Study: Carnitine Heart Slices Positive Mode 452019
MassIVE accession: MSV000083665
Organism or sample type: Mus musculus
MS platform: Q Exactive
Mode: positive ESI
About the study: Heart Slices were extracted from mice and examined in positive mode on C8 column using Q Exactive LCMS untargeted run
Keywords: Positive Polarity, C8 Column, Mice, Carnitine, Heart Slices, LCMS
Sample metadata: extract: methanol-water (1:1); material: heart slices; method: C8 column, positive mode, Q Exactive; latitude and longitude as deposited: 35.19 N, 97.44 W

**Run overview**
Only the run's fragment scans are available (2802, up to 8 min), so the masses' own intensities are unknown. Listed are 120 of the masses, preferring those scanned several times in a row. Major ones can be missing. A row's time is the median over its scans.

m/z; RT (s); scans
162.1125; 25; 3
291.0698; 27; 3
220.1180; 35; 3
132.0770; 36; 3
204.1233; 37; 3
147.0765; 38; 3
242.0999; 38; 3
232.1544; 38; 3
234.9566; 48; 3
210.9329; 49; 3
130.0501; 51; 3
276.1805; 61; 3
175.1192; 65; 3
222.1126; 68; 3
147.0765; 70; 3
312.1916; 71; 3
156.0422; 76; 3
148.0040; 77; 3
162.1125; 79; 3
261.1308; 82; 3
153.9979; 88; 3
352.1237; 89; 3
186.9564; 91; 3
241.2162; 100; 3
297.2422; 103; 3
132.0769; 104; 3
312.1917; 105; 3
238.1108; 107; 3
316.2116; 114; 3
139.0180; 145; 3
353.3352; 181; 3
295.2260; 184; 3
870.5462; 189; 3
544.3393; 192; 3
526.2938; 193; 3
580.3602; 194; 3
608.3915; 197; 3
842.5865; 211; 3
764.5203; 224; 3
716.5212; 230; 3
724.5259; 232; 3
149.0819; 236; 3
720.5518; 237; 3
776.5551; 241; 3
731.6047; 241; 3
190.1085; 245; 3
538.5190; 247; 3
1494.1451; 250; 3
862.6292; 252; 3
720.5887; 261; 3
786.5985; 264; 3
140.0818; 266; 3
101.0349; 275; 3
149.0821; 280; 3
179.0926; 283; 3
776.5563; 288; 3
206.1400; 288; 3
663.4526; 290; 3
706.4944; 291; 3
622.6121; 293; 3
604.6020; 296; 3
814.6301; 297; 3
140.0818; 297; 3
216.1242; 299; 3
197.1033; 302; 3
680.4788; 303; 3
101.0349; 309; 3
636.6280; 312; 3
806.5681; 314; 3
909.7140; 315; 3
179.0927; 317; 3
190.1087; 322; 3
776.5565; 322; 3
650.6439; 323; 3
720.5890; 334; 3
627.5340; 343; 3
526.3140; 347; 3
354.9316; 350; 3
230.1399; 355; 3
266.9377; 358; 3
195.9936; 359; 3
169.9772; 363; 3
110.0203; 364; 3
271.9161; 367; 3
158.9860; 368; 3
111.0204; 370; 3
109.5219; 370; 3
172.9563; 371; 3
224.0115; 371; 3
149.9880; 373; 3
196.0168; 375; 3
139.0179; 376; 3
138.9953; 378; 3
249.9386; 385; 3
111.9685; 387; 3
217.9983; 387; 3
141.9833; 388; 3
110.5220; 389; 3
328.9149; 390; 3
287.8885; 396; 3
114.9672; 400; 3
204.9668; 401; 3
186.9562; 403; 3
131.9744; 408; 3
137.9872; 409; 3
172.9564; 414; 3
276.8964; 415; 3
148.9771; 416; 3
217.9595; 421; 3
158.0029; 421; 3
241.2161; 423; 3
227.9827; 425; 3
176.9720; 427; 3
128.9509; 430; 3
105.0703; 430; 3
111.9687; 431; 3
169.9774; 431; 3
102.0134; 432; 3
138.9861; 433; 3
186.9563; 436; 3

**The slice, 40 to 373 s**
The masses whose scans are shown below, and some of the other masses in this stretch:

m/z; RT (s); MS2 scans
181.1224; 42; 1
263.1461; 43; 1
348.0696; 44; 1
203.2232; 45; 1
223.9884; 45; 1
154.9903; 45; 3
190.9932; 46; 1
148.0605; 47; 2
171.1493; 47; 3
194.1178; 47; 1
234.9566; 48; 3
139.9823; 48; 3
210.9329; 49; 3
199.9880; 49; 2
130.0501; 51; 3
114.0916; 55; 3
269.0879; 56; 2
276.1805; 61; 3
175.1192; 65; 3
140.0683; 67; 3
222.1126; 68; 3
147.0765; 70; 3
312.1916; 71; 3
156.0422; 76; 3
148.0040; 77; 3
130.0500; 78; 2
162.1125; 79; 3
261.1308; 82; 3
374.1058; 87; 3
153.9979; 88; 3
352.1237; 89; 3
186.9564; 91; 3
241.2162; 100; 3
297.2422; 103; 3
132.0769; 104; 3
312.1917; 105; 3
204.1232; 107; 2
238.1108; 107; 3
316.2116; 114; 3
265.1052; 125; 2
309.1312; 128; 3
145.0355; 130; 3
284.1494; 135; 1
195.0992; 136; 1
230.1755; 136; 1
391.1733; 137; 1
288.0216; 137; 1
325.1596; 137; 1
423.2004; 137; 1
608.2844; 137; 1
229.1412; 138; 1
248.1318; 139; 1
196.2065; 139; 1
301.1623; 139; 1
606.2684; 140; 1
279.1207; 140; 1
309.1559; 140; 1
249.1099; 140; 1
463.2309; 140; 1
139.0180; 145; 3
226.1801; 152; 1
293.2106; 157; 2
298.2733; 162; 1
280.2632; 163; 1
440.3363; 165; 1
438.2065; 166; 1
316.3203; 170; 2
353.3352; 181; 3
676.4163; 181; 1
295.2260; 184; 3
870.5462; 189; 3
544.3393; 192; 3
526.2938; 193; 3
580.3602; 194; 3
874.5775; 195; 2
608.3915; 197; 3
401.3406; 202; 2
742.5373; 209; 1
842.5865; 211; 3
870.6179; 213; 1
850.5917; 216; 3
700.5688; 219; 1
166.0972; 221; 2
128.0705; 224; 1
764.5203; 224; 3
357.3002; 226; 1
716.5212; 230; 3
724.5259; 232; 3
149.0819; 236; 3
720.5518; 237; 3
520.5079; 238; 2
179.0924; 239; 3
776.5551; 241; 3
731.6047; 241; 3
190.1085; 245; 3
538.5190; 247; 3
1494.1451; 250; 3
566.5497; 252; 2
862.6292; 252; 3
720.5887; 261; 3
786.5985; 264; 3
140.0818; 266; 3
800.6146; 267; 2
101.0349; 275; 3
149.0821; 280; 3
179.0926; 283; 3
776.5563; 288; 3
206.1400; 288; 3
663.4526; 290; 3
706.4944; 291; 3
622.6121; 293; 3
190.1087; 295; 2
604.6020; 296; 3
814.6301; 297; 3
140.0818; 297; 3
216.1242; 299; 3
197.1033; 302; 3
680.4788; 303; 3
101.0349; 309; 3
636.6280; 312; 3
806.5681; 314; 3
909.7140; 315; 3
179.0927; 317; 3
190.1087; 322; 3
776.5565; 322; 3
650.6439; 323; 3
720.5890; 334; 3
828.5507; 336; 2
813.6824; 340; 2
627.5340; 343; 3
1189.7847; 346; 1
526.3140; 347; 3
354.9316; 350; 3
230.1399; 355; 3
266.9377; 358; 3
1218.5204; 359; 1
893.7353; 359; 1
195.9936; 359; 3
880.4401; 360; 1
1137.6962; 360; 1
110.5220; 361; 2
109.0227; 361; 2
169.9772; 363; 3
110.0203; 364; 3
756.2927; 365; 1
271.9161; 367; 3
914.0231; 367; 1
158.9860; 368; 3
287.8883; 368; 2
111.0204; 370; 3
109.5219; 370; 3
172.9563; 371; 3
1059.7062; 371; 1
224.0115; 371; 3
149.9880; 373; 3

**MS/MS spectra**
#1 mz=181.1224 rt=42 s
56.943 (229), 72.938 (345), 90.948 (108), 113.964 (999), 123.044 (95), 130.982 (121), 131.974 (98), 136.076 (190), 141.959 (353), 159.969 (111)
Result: Tentative composition C11H17O2+. This spectrum alone may not be enough to confirm it. Much of the strong signal is not assigned to this ion.

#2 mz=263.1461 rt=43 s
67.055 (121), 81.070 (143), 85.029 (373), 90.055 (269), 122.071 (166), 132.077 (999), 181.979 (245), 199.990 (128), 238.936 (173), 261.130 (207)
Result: [2M+H]+ of C4H9N3O2, probably Creatine, CN(CC(=O)O)C(=N)N. Confidence 0.76. Likely class: Carboxylic acids and derivatives. Another ion of the same compound would help confirm this.
Peak assignments:
  85.029 = C4H5O2+
  90.055 = C3H8NO2+
  122.071 = C6H8N3+
  132.077 = C4H10N3O2+

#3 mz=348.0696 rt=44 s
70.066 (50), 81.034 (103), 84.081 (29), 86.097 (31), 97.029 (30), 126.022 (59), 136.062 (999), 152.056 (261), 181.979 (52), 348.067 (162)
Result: Tentatively adenosine 5'-monophosphate, Nc1ncnc2c1ncn2C1OC(COP(=O)(O)O)C(O)C1O (C10H14N5O7P, [M+H]+). Confidence 0.62.
Ranked candidates for C10H14N5O7P [M+H]+:
  adenosine 5'-monophosphate, Nc1ncnc2c1ncn2C1OC(COP(=O)(O)O)C(O)C1O: 62%
  2'-Adenylic acid, Nc1ncnc2c1ncn2C1OC(CO)C(O)C1OP(=O)(O)O: 6%
  3'-AMP, Nc1ncnc2c1ncn2C1OC(CO)C(OP(=O)(O)O)C1O: 5%
  none of these: 27%
Peak assignments:
  70.066 = C4H8N+
  81.034 = C5H5O+

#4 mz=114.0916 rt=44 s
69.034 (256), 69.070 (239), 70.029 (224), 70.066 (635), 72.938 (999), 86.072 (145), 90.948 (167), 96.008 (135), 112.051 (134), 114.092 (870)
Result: Likely formula C6H11NO ([M+H]+, ion C6H12NO+).

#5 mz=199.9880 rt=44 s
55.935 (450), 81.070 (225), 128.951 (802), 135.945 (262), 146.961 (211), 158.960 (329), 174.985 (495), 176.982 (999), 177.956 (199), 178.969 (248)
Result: Reads as inorganic or metal-containing ion. This scan alone may not settle the call. Confidence 0.78.

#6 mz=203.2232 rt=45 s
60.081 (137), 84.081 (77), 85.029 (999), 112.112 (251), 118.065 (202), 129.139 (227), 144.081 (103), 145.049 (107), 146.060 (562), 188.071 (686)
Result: Ion formula C10H27N4+; adduct and structure open. Much of the strong signal is not assigned to this ion.

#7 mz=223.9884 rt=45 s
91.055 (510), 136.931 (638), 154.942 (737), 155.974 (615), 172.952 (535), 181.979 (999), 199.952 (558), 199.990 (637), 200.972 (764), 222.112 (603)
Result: Reads as inorganic or metal-containing ion. This scan alone may not settle the call. Confidence 0.78.

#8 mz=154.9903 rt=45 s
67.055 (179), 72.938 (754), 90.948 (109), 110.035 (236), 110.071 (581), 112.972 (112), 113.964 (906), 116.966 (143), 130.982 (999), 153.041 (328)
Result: Probably not a sample metabolite as such: iron adduct ion, FeC4H7N2O+. This scan alone may not settle the call. Confidence 0.92.

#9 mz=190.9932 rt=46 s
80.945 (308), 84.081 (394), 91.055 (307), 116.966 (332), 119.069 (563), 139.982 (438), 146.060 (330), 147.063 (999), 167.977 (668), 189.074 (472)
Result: Reads as inorganic or metal-containing ion. This scan alone may not settle the call. Confidence 0.78.

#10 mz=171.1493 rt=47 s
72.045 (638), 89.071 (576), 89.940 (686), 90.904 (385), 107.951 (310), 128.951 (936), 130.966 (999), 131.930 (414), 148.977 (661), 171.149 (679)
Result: Tentative composition C9H19N2O+. This scan alone may not settle the call. Much of the strong signal is not assigned to this ion.

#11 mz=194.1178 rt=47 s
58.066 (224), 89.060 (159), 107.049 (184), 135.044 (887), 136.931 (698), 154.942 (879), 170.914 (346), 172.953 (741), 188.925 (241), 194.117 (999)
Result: Likely formula C11H15NO2 ([M+H]+, ion C11H16NO2+). Much of the strong signal is not assigned to this ion.

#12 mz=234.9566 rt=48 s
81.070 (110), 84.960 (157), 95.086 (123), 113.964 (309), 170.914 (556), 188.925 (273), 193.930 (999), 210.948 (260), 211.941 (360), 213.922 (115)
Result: Reads as inorganic or metal-containing ion. Confidence 0.80.

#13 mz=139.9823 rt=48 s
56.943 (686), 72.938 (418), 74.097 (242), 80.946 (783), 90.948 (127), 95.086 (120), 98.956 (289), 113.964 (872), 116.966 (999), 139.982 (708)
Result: Reads as inorganic or metal-containing ion. Confidence 0.80.

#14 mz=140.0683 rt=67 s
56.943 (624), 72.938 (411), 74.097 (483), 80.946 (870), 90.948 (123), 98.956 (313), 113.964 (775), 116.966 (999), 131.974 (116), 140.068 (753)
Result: Reads as inorganic or metal-containing ion. Confidence 0.80.

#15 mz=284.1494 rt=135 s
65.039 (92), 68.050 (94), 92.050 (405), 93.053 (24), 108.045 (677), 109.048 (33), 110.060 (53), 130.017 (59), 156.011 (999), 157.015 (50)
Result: Low-mass fragments fit 110.060 C6H8NO+, 108.045 C6H6NO+, 92.050 C6H6N+, 68.050 C4H6N+, 65.039 C5H5+.

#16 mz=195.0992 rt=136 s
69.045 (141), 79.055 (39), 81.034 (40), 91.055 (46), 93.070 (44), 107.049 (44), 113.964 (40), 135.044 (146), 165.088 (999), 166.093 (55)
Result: Tentative composition C9H16NaO3+. This spectrum alone may not be enough to confirm it. Confidence 0.70.
Peak assignments:
  91.055 = C7H7+
  93.070 = C7H9+
  107.049 = C7H7O+
  165.088 = C8H14NaO2+ (CH2O lost)

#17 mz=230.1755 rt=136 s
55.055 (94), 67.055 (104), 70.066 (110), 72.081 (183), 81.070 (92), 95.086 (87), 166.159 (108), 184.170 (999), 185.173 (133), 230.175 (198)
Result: Likely formula C12H23NO3 ([M+H]+, ion C12H24NO3+). Confidence 0.80.
Peak assignments:
  55.055 = C4H7+
  67.055 = C5H7+
  70.066 = C4H8N+
  72.081 = C4H10N+
  81.070 = C6H9+
  95.086 = C7H11+
  166.159 = C11H20N+ (CH2O2 + H2O lost)
  184.170 = C11H22NO+ (CH2O2 lost)
  230.175 = precursor

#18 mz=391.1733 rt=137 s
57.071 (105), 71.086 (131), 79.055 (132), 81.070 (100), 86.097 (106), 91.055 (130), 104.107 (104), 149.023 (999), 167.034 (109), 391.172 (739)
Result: Low-mass fragments fit 104.107 C5H14NO+, 91.055 C7H7+, 86.097 C5H12N+, 81.070 C6H9+, 79.055 C6H7+, 71.086 C5H11+, 57.071 C4H9+. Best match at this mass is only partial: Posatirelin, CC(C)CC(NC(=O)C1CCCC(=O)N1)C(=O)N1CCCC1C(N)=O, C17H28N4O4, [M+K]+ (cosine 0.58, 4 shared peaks).

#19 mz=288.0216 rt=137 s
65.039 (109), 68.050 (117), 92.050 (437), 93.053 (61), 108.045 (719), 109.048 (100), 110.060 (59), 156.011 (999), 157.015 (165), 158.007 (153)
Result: Likely formula C10H10ClN3O3S ([M+H]+, ion C10H11ClN3O3S+). This scan alone may not settle the call. Confidence 0.73.
Ranked candidates for C10H10ClN3O3S [M+H]+:
  Cc1onc(NS(=O)(=O)c2ccc(N)cc2)c1Cl: 47%
  none of these: 53%
Peak assignments:
  65.039 = C5H5+
  68.050 = C4H6N+
  92.050 = C6H6N+
  108.045 = C6H6NO+
  110.060 = C6H8NO+
  156.011 = C6H6NO2S+

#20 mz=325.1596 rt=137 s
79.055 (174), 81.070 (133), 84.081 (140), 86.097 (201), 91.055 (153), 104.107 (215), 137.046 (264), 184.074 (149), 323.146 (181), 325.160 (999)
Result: Low-mass fragments fit 104.107 C5H14NO+, 91.055 C7H7+, 86.097 C5H12N+, 84.081 C5H10N+, 81.070 C6H9+, 79.055 C6H7+.

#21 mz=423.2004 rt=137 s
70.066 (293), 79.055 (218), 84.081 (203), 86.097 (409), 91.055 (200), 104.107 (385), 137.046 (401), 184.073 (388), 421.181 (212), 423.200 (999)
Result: Low-mass fragments fit 104.107 C5H14NO+, 91.055 C7H7+, 86.097 C5H12N+, 84.081 C5H10N+, 79.055 C6H7+, 70.066 C4H8N+.

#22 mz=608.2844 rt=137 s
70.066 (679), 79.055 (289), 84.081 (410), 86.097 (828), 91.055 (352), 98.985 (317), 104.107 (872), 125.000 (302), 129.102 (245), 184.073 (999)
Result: Low-mass fragments fit 104.107 C5H14NO+, 91.055 C7H7+, 86.097 C5H12N+, 84.081 C5H10N+, 79.055 C6H7+, 70.066 C4H8N+.

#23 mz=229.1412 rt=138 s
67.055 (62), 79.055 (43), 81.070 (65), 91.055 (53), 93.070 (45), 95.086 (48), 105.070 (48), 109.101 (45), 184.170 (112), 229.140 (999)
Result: No confident match or formula.

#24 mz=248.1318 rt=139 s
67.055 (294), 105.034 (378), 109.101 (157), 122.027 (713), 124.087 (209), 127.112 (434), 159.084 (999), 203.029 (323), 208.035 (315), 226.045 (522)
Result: Low-mass fragments fit 109.101 C8H13+, 67.055 C5H7+.

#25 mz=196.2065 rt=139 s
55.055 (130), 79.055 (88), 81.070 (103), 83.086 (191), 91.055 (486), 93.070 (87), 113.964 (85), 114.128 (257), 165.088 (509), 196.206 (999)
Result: Likely formula C13H25N ([M+H]+, ion C13H26N+).

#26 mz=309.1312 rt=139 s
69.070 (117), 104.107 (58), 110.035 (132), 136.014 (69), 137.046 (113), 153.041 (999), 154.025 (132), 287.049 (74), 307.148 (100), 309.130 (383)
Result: Likely formula C14H22O6 ([M+Na]+, ion C14H22NaO6+). Another ion of the same compound would help confirm this. Confidence 0.80.
Peak assignments:
  69.070 = C5H9+
  137.046 = C4H9O5+
  153.041 = C4H9O6+
  309.130 = precursor

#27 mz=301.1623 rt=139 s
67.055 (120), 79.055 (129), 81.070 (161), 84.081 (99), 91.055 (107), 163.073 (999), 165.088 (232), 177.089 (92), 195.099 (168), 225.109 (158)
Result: Likely formula C11H20N6O4 ([M+H]+, ion C11H21N6O4+). This scan alone may not settle the call. Confidence 0.85.
Ranked candidates:
  COCNc1nc(N(CO)COC)nc(N(CO)COC)n1 as [M+H-H2O]+: 15%
  COCNc1nc(NC(C)=O)nc(N(COC)COC)n1 as [M+H]+: 6%
  COCN(CO)c1nc(NCO)nc(N(COC)COC)n1 as [M+H-H2O]+: 5%
  COCNc1nc(N(C)COC)nc(N(C=O)COC)n1 as [M+H]+: 3%
  none of these: 71%
Peak assignments:
  67.055 = C5H7+
  79.055 = C6H7+
  81.070 = C6H9+
  84.081 = C5H10N+
  91.055 = C7H7+
  195.099 = C7H11N6O+
  225.109 = C8H13N6O2+ (C3H8O2 lost)

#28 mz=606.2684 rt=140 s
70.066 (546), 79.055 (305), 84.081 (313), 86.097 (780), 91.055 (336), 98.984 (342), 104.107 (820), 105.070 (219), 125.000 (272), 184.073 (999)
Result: Low-mass fragments fit 105.070 C8H9+, 104.107 C5H14NO+, 91.055 C7H7+, 86.097 C5H12N+, 84.081 C5H10N+, 79.055 C6H7+, 70.066 C4H8N+.

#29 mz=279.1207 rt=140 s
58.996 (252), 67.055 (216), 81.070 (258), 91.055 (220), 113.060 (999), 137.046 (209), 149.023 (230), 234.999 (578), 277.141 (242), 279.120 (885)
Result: Tentative composition C13H20NaO5+. Another ion of the same compound would help confirm this. Confidence 0.88.
Peak assignments:
  67.055 = C5H7+
  81.070 = C6H9+
  91.055 = C7H7+
  113.060 = C6H9O2+
  149.023 = C8H5O3+
  279.120 = precursor

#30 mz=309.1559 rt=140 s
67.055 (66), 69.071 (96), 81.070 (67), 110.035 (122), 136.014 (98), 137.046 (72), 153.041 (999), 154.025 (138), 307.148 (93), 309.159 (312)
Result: Low-mass fragments fit 110.035 C4H4N3O+, 81.070 C6H9+, 69.071 C5H9+, 67.055 C5H7+.

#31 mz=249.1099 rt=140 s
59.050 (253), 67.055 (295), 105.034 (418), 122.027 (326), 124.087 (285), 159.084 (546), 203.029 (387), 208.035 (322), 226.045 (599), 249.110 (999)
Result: Low-mass fragments fit 124.087 C6H10N3+, 67.055 C5H7+, 59.050 C3H7O+.

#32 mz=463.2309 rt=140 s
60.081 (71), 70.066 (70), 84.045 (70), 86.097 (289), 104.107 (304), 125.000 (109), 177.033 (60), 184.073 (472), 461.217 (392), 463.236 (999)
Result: Low-mass fragments fit 104.107 C5H14NO+, 86.097 C5H12N+, 84.045 C4H6NO+, 70.066 C4H8N+, 60.081 C3H10N+.

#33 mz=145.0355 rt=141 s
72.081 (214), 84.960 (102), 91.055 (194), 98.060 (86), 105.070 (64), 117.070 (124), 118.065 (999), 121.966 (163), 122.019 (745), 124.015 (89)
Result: Unknown.

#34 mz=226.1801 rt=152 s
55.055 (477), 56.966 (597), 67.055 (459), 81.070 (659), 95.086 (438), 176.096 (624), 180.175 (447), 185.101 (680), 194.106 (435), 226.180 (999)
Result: Ion formula C13H24NO2+; adduct and structure open. Confidence 1.00.
Peak assignments:
  55.055 = C4H7+
  67.055 = C5H7+
  81.070 = C6H9+
  95.086 = C7H11+
  180.175 = C12H22N+ (CH2O2 lost)
  226.180 = precursor

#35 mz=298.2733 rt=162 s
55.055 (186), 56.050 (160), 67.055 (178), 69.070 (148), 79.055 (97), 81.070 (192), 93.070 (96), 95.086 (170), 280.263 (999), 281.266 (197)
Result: Probably SPB 18:2;O2, C18H35NO2, as [M+H]+. Confidence 0.77.
Peak assignments:
  55.055 = C4H7+
  56.050 = C3H6N+
  67.055 = C5H7+
  69.070 = C5H9+
  79.055 = C6H7+
  81.070 = C6H9+
  93.070 = C7H9+
  95.086 = C7H11+
  280.263 = C18H34NO+ (H2O lost)

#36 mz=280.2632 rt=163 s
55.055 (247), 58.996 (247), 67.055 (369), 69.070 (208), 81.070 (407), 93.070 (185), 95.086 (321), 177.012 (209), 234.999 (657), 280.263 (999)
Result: Elutes with scan 35, and the two masses fit one molecule, C18H35NO2, as [M+H]+ there and [M+H-H2O]+ here. That would make the ion C18H34NO+.
Peak assignments:
  55.055 = C4H7+
  67.055 = C5H7+
  69.070 = C5H9+
  81.070 = C6H9+
  93.070 = C7H9+
  95.086 = C7H11+
  280.263 = precursor

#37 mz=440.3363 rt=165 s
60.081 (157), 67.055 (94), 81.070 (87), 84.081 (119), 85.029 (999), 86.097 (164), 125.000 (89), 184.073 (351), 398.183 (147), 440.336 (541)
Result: Level 3: CAR 18:2;O | C25H45NO5 | [M+H]+.
Peak assignments:
  60.081 = C3H10N+
  67.055 = C5H7+
  81.070 = C6H9+
  84.081 = C5H10N+
  85.029 = C4H5O2+
  86.097 = C5H12N+
  440.336 = precursor

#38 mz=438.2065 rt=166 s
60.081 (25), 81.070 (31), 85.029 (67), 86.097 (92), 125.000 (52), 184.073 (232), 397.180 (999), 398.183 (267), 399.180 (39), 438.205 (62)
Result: Low-mass fragments fit 86.097 C5H12N+, 85.029 C4H5O2+.

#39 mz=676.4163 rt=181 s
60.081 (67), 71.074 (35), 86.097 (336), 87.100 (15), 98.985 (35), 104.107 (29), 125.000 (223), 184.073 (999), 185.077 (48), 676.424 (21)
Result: Tentatively the lipid PC 26:3;O2 (C34H62NO10P, [M+H]+). Confidence 0.67.
Peak assignments:
  60.081 = C3H10N+
  86.097 = C5H12N+
  125.000 = C2H6O4P+
  184.073 = C5H15NO4P+
  676.424 = precursor

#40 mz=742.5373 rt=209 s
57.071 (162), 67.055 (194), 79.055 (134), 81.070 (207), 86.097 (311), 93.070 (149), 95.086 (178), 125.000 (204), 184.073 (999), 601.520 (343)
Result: Tentative composition C39H78NNaO8P+. Another ion of the same compound would help confirm this. Confidence 0.83.
Peak assignments:
  57.071 = C4H9+
  67.055 = C5H7+
  79.055 = C6H7+
  81.070 = C6H9+
  86.097 = C5H12N+
  93.070 = C7H9+
  95.086 = C7H11+
  601.520 = C37H70NaO4+

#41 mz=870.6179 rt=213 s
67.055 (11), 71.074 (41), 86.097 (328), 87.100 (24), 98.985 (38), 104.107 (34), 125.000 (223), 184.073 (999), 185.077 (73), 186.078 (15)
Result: Probably PC 40:4;O2, C48H88NO10P, as [M+H]+. Confidence 0.88.
Peak assignments:
  86.097 = C5H12N+
  125.000 = C2H6O4P+
  184.073 = C5H15NO4P+

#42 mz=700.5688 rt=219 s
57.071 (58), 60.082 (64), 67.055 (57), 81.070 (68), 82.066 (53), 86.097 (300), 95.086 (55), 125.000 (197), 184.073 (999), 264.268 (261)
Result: Low-mass fragments fit 95.086 C7H11+, 86.097 C5H12N+, 82.066 C5H8N+, 81.070 C6H9+, 67.055 C5H7+, 60.082 C3H10N+, 57.071 C4H9+.

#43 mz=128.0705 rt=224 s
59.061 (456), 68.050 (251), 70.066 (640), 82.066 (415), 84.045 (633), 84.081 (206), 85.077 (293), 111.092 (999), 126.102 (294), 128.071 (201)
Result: Ion formula C6H10NO2+; adduct and structure open.

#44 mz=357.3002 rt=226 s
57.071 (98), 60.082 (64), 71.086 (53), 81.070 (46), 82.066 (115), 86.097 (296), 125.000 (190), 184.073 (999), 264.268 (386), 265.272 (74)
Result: Low-mass fragments fit 86.097 C5H12N+, 82.066 C5H8N+, 71.086 C5H11+, 60.082 C3H10N+, 57.071 C4H9+.

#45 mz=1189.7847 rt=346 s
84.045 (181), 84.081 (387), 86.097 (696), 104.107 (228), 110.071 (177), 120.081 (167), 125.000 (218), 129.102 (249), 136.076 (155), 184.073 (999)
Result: Low-mass fragments fit 120.081 C8H10N+, 110.071 C5H8N3+, 104.107 C5H14NO+, 86.097 C5H12N+, 84.081 C5H10N+, 84.045 C4H6NO+.

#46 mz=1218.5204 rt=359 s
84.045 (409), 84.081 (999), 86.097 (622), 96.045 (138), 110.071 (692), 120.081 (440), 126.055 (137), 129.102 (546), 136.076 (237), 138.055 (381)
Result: Low-mass fragments fit 120.081 C8H10N+, 110.071 C5H8N3+, 96.045 C5H6NO+, 86.097 C5H12N+, 84.081 C5H10N+, 84.045 C4H6NO+.

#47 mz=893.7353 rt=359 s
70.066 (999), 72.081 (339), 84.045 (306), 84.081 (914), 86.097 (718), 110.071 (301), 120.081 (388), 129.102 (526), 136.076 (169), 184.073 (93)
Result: Low-mass fragments fit 120.081 C8H10N+, 110.071 C5H8N3+, 86.097 C5H12N+, 84.081 C5H10N+, 84.045 C4H6NO+, 72.081 C4H10N+, 70.066 C4H8N+.

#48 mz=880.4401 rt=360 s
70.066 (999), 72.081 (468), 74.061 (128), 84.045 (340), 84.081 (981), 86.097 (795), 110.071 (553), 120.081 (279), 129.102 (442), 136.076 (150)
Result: Low-mass fragments fit 120.081 C8H10N+, 110.071 C5H8N3+, 86.097 C5H12N+, 84.081 C5H10N+, 84.045 C4H6NO+, 74.061 C3H8NO+, 72.081 C4H10N+, 70.066 C4H8N+.

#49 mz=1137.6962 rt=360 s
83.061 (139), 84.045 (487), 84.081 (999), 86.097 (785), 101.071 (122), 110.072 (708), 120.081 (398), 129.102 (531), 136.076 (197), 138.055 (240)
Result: Low-mass fragments fit 120.081 C8H10N+, 110.072 C5H8N3+, 101.071 C4H9N2O+, 86.097 C5H12N+, 84.081 C5H10N+, 84.045 C4H6NO+, 83.061 C4H7N2+.

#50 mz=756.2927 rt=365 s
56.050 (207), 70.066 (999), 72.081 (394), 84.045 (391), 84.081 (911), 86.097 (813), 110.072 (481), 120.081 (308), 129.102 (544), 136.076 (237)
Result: Low-mass fragments fit 120.081 C8H10N+, 110.072 C5H8N3+, 86.097 C5H12N+, 84.081 C5H10N+, 84.045 C4H6NO+, 72.081 C4H10N+, 70.066 C4H8N+, 56.050 C3H6N+. Formula candidates: C32H46N5O16+ 0.09.

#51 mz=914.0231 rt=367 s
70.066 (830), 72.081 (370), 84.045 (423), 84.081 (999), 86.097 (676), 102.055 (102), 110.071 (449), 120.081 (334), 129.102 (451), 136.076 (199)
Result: Low-mass fragments fit 120.081 C8H10N+, 110.071 C5H8N3+, 102.055 C4H8NO2+, 86.097 C5H12N+, 84.081 C5H10N+, 84.045 C4H6NO+, 72.081 C4H10N+, 70.066 C4H8N+.

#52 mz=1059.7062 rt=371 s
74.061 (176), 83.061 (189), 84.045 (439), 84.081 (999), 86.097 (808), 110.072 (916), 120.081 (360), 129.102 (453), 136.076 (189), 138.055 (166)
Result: Low-mass fragments fit 120.081 C8H10N+, 110.072 C5H8N3+, 86.097 C5H12N+, 84.081 C5H10N+, 84.045 C4H6NO+, 83.061 C4H7N2+, 74.061 C3H8NO+.

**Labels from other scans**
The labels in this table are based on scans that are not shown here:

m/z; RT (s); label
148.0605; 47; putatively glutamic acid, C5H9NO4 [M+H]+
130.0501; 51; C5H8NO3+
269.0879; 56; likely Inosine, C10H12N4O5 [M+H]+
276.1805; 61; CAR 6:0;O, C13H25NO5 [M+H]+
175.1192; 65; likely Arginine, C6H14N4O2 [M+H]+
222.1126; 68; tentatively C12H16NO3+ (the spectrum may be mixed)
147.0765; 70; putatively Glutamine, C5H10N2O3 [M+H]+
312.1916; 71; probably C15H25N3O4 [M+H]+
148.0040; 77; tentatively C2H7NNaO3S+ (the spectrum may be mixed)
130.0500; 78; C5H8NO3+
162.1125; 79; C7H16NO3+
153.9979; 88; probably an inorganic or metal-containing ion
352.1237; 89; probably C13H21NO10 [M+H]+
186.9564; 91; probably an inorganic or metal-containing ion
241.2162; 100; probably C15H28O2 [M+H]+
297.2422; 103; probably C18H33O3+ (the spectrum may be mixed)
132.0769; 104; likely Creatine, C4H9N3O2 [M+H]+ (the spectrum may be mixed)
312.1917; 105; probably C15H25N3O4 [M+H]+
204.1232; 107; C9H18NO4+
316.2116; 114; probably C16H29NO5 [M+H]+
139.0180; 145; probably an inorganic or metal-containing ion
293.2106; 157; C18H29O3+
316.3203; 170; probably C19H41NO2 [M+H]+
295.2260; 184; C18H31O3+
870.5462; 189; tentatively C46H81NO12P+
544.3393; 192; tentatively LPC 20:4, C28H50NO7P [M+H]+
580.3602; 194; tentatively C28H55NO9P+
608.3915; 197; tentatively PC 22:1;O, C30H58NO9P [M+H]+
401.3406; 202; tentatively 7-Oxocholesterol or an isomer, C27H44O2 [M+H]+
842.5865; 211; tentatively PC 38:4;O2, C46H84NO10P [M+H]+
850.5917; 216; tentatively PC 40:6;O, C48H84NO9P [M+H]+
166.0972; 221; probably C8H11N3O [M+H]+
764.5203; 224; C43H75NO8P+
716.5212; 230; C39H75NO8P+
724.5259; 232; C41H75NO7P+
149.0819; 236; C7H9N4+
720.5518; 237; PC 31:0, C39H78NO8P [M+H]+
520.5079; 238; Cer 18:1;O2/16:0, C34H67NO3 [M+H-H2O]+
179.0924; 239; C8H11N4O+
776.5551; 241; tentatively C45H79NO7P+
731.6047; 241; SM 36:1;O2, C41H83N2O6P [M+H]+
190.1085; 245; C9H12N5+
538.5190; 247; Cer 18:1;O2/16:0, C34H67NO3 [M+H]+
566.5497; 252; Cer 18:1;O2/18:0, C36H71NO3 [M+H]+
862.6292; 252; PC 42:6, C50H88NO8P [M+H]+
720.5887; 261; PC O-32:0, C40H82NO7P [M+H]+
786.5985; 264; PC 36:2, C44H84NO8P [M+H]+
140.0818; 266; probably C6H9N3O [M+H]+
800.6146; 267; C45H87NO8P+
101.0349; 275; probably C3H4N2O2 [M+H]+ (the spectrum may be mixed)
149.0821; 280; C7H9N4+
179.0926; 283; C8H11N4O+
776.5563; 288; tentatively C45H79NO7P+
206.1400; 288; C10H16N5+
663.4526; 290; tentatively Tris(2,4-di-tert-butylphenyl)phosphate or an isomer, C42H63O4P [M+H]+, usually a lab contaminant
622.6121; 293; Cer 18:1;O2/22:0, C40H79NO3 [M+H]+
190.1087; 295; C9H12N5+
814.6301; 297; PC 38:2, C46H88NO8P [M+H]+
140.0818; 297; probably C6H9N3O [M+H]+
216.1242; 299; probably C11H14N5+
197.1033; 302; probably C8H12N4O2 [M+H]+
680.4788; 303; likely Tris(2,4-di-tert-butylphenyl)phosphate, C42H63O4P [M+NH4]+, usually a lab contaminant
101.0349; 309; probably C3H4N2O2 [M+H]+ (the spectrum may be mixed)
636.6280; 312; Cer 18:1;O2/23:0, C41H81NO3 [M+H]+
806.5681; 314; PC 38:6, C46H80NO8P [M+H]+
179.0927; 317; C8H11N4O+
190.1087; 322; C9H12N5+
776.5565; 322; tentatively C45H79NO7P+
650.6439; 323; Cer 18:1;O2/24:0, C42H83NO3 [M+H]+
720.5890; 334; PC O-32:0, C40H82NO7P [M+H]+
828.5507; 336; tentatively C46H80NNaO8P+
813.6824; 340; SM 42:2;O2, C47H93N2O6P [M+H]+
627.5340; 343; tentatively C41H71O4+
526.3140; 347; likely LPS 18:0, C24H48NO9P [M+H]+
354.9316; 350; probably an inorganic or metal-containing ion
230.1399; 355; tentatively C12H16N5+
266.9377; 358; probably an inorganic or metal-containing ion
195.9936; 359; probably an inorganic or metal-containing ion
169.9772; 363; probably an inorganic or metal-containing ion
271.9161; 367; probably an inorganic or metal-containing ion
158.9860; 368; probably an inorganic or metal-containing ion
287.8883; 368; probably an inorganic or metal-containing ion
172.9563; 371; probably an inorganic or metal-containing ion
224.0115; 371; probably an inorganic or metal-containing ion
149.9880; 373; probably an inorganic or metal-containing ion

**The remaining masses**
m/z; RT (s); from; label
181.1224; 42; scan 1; tentatively C11H17O2+ (the spectrum may be mixed)
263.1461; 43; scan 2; likely Creatine, C4H9N3O2 [2M+H]+
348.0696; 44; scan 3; tentatively adenosine 5'-monophosphate, C10H14N5O7P [M+H]+
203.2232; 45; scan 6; probably C10H27N4+ (the spectrum may be mixed)
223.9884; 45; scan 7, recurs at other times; probably an inorganic or metal-containing ion (perhaps background, or a peak's tail)
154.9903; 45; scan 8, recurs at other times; probably an iron adduct ion (perhaps background, or a peak's tail)
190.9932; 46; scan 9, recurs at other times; probably an inorganic or metal-containing ion (perhaps background, or a peak's tail)
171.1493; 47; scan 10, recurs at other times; tentatively C9H19N2O+ (the spectrum may be mixed) (perhaps background, or a peak's tail)
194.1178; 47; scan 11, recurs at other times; probably C11H15NO2 [M+H]+ (the spectrum may be mixed) (perhaps background, or a peak's tail)
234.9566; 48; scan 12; probably an inorganic or metal-containing ion
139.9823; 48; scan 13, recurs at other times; probably an inorganic or metal-containing ion (perhaps background, or a peak's tail)
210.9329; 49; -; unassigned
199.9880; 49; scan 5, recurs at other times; probably an inorganic or metal-containing ion (perhaps background, or a peak's tail)
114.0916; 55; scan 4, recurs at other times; probably C6H11NO [M+H]+ (perhaps background, or a peak's tail)
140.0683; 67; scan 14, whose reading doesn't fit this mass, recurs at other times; unassigned (perhaps background, or a peak's tail)
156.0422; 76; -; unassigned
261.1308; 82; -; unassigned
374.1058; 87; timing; probably [M+Na]+ of the molecule that gives 352.1237 (C13H21NO10)
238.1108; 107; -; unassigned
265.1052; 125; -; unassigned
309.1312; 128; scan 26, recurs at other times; probably C14H22O6 [M+Na]+ (perhaps background, or a peak's tail)
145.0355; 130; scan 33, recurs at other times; unassigned (perhaps background, or a peak's tail)
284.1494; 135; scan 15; unassigned
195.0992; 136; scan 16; tentatively C9H16NaO3+
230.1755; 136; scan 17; probably C12H23NO3 [M+H]+
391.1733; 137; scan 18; unassigned
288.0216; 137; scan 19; probably C10H10ClN3O3S [M+H]+
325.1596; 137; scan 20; unassigned
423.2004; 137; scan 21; unassigned
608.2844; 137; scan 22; unassigned
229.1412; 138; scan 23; unassigned
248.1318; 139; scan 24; unassigned
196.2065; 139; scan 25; probably C13H25N [M+H]+
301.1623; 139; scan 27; probably C11H20N6O4 [M+H]+
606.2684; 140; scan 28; unassigned
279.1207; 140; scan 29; tentatively C13H20NaO5+
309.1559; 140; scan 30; unassigned
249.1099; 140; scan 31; unassigned
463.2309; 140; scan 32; unassigned
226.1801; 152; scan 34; C13H24NO2+
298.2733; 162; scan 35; likely SPB 18:2;O2, C18H35NO2 [M+H]+
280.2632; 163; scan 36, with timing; probably [M+H-H2O]+ of the molecule that gives 298.2733 (likely SPB 18:2;O2)
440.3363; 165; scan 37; CAR 18:2;O, C25H45NO5 [M+H]+
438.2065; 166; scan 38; unassigned
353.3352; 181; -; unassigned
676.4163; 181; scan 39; tentatively PC 26:3;O2, C34H62NO10P [M+H]+
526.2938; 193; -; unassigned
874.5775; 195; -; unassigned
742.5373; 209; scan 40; tentatively C39H78NNaO8P+
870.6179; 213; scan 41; likely PC 40:4;O2, C48H88NO10P [M+H]+
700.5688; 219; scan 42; unassigned
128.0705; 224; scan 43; probably C6H10NO2+
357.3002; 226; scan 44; unassigned
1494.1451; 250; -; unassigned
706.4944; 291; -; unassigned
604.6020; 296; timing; probably [M+H-H2O]+ of the molecule that gives 622.6121 (Cer 18:1;O2/22:0)
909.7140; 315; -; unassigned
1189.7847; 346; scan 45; unassigned
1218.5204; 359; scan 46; unassigned
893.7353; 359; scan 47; unassigned
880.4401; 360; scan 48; unassigned
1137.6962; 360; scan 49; unassigned
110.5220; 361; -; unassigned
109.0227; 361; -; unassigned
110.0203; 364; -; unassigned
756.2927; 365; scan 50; unassigned
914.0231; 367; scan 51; unassigned
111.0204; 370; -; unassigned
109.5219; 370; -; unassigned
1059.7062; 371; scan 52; unassigned

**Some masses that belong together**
- At 89 s, 2 masses probably come from one molecule, C13H21NO10: 352.1237 [M+H]+ and 374.1058 [M+Na]+.
- At 162 s, 2 masses probably come from one molecule, likely SPB 18:2;O2 (C18H35NO2): 298.2733 [M+H]+ and 280.2632 [M+H-H2O]+.
- At 293 s, 2 masses probably come from one molecule, Cer 18:1;O2/22:0 (C40H79NO3): 622.6121 [M+H]+ and 604.6020 [M+H-H2O]+.